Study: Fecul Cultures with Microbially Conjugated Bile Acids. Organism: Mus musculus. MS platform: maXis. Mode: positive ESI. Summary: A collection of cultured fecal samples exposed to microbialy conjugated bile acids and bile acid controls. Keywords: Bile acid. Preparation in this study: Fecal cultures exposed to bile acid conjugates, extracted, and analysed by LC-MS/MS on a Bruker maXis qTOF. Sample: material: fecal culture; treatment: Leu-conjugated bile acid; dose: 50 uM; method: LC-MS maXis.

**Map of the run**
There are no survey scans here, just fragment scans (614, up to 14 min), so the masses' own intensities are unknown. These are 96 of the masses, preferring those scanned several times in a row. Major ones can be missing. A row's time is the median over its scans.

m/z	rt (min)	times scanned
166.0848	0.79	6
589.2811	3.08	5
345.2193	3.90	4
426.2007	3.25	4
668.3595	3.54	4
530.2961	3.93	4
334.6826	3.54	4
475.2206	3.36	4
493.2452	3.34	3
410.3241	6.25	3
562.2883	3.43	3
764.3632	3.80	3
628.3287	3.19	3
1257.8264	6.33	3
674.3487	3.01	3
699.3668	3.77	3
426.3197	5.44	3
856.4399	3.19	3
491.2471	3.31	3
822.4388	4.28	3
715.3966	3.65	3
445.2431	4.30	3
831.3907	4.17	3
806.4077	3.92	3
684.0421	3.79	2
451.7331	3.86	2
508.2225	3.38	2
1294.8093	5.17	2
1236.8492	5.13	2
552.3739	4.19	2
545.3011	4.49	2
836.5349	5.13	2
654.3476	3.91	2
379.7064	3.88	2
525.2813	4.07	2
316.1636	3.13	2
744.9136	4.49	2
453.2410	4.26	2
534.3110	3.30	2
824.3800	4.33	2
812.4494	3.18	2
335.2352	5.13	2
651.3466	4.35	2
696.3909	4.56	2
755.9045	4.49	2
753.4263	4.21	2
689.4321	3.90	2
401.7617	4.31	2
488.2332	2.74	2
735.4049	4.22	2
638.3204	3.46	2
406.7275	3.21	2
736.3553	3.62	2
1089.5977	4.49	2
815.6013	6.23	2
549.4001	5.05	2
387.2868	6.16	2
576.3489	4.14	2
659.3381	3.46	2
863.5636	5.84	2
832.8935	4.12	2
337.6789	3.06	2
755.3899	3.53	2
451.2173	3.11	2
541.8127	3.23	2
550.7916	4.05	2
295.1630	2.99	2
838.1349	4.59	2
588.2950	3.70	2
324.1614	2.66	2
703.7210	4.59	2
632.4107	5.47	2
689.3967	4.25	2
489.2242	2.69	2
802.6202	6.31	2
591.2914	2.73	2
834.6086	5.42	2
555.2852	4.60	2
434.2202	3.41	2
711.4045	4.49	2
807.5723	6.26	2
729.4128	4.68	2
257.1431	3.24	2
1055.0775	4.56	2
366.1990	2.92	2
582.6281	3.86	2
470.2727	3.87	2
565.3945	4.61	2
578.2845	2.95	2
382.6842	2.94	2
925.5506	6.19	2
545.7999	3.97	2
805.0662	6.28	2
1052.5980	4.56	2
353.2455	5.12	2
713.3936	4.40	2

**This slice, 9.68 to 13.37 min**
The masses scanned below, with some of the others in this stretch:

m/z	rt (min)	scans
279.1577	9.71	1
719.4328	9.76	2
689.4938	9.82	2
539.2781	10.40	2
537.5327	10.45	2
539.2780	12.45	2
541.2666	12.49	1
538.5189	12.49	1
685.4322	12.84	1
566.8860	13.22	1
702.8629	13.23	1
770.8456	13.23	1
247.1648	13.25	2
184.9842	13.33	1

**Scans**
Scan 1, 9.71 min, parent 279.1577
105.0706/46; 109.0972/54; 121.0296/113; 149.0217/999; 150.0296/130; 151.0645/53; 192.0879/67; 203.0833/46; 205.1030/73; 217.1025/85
Likely formula C16H22O4 ([M+H]+, ion C16H23O4+). Confidence 0.89. Likely class: Benzene and substituted derivatives. This scan alone may not settle the call.
Fragment ions: 149.0217 C8H5O3+ (C8H18O lost); 105.0706 C8H9+ (C8H14O4 lost)
Candidates for C16H22O4 [M+H]+, with the chance of each: Dibutyl phthalate, CCCCOC(=O)c1ccccc1C(=O)OCCCC, p=0.43; Diisobutyl phthalate, CC(C)COC(=O)c1ccccc1C(=O)OCC(C)C, p=0.08; other, p=0.49

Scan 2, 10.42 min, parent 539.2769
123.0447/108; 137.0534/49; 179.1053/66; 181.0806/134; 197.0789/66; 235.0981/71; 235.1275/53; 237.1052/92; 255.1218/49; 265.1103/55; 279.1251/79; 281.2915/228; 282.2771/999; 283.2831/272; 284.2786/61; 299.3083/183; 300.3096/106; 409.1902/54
Candidate ion formulas, none certain: C27H43N2O7S+, score 0.11. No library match.

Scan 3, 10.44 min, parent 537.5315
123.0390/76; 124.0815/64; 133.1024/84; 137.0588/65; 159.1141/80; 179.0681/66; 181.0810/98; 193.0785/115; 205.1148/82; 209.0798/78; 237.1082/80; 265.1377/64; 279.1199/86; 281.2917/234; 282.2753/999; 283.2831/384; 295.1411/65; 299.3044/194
Likely formula C34H68N2O2 ([M+H]+, ion C34H69N2O2+). This scan alone may not settle the call. Confidence 0.71.
Fragment ions: 299.3044 C18H39N2O+; 282.2753 C18H36NO+; 281.2917 C18H37N2+; 159.1141 C12H15+; 137.0588 C8H9O2+
Candidates for C34H68N2O2 [M+H]+, with the chance of each: N-[2-(hexadecanoylamino)ethyl]hexadecanamide, CCCCCCCCCCCCCCCC(=O)NCCNC(=O)CCCCCCCCCCCCCCC, p=0.25; 2-hexyl-N-[2-(2-hexyldecanoylamino)ethyl]decanamide, CCCCCCCCC(CCCCCC)C(=O)NCCNC(=O)C(CCCCCC)CCCCCCCC, p=0.03; other, p=0.72

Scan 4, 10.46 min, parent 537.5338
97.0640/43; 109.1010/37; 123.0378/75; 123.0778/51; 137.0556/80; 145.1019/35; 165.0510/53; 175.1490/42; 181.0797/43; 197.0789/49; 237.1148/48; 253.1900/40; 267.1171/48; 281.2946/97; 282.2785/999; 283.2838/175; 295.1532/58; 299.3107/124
Likely formula C34H68N2O2 ([M+H]+, ion C34H69N2O2+). This scan alone may not settle the call. Confidence 0.71.
Fragment ions: 282.2785 C18H36NO+; 281.2946 C18H37N2+; 123.0778 C8H11O+; 97.0640 C6H9O+
Candidates for C34H68N2O2 [M+H]+, with the chance of each: N-[2-(hexadecanoylamino)ethyl]hexadecanamide, CCCCCCCCCCCCCCCC(=O)NCCNC(=O)CCCCCCCCCCCCCCC, p=0.25; 2-hexyl-N-[2-(2-hexyldecanoylamino)ethyl]decanamide, CCCCCCCCC(CCCCCC)C(=O)NCCNC(=O)C(CCCCCC)CCCCCCCC, p=0.03; other, p=0.72

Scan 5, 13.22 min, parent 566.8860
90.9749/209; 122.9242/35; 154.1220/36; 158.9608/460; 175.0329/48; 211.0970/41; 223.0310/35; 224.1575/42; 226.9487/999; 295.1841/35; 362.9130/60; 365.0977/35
Likely salt cluster ion. Confidence 0.80.

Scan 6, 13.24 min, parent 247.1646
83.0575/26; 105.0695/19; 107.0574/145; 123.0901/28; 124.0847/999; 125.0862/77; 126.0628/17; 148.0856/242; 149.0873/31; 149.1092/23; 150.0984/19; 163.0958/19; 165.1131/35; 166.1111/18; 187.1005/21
Best ion formula, uncertain: C12H19N6+. Confidence 0.74.
Fragment ions: 148.0856 C8H10N3+ (C4H9N3 lost); 124.0847 C6H10N3+ (C6H9N3 lost); 107.0574 C6H7N2+ (C6H12N4 lost)

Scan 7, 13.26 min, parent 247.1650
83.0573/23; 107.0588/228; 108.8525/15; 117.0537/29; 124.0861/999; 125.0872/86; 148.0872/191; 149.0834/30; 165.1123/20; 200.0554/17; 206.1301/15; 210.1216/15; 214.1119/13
Best ion formula, uncertain: C12H19N6+. Confidence 0.74.
Fragment ions: 148.0872 C8H10N3+ (C4H9N3 lost); 124.0861 C6H10N3+ (C6H9N3 lost); 107.0588 C6H7N2+ (C6H12N4 lost)

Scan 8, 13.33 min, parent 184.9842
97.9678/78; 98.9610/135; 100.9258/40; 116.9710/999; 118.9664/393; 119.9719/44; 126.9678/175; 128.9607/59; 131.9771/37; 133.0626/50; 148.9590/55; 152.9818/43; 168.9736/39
Likely inorganic or metal-containing ion. Confidence 0.80.

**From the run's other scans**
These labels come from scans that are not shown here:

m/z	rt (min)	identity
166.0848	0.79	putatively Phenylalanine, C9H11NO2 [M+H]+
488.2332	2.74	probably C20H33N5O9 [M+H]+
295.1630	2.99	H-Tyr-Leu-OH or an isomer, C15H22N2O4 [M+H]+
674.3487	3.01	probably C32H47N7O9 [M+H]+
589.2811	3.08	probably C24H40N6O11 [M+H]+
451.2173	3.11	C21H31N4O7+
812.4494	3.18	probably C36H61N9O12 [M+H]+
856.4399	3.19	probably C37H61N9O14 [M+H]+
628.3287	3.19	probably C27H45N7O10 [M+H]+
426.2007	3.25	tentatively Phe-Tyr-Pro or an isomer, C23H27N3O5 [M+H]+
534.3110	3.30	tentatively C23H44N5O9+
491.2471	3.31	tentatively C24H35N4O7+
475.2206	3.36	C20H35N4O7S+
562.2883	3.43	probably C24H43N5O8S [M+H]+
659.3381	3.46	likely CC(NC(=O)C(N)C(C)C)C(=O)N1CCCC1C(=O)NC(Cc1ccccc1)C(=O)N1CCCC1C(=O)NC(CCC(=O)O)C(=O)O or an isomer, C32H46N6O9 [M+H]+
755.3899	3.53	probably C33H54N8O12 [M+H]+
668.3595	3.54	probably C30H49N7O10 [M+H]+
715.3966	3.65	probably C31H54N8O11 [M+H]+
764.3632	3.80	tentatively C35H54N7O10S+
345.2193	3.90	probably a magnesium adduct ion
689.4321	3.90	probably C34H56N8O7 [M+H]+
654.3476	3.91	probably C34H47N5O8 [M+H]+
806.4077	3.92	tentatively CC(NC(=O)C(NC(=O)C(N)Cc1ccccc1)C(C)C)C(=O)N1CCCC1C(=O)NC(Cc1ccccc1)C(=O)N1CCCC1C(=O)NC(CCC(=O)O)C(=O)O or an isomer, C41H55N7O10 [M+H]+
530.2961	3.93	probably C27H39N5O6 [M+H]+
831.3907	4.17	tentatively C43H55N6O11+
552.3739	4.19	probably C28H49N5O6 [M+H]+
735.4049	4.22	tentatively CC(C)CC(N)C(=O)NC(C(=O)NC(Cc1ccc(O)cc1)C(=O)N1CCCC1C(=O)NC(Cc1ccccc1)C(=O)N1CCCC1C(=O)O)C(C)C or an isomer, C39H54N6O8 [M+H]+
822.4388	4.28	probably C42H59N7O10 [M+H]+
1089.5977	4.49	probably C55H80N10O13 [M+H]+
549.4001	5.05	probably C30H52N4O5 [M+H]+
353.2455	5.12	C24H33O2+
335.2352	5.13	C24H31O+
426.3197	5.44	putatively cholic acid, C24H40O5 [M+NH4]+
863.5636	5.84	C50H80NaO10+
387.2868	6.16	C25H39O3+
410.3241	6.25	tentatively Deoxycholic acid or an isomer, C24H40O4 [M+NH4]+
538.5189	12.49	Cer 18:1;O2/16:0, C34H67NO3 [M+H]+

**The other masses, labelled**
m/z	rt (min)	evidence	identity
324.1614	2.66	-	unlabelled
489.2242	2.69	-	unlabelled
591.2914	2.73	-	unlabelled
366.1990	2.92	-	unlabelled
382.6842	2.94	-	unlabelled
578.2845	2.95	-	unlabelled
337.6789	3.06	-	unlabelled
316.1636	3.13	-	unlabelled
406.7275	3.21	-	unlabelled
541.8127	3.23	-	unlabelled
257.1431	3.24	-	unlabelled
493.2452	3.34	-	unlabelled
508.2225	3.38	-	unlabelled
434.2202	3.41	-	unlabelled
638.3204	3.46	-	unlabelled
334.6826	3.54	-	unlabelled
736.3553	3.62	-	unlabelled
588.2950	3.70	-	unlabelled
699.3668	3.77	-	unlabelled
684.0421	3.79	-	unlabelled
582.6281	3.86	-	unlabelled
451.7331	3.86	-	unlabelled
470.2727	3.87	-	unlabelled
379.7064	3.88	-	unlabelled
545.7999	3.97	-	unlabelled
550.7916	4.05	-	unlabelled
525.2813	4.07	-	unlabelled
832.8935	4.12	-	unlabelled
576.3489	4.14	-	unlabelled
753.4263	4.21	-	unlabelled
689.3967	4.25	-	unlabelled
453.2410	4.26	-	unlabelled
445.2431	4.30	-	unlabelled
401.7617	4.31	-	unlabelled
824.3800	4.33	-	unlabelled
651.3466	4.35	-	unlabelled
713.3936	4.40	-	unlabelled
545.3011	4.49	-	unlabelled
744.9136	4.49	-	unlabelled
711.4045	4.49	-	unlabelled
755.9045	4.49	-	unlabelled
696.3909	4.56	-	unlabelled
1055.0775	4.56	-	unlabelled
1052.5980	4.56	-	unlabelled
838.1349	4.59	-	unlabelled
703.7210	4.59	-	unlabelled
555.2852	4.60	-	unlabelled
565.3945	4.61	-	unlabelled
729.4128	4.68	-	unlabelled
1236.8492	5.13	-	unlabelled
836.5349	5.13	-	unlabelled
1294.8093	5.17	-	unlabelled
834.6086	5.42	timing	probably [2M+NH4]+ of the molecule that gives 426.3197 (putatively cholic acid)
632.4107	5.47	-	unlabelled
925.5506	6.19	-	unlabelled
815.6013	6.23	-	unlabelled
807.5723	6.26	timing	probably [2M+Na]+ of the molecule that gives 410.3241 (tentatively Deoxycholic acid or an isomer)
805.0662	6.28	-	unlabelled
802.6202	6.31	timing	probably [2M+NH4]+ of the molecule that gives 410.3241 (tentatively Deoxycholic acid or an isomer)
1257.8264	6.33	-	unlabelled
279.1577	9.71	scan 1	probably C16H22O4 [M+H]+
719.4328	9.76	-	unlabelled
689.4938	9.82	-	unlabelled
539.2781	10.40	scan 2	unlabelled
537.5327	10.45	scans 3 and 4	probably C34H68N2O2 [M+H]+
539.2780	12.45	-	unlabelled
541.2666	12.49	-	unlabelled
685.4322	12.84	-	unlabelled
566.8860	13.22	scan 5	probably a salt cluster ion
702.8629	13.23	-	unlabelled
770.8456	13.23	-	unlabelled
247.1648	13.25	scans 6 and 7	tentatively C12H19N6+
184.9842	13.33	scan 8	probably an inorganic or metal-containing ion

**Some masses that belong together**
- At 5.44 min, 2 masses probably come from one molecule, putatively cholic acid (C24H40O5): 426.3197 [M+NH4]+ and 834.6086 [2M+NH4]+.
- At 6.25 min, 3 masses probably come from one molecule, tentatively Deoxycholic acid or an isomer (C24H40O4): 410.3241 [M+NH4]+, 807.5723 [2M+Na]+ and 802.6202 [2M+NH4]+.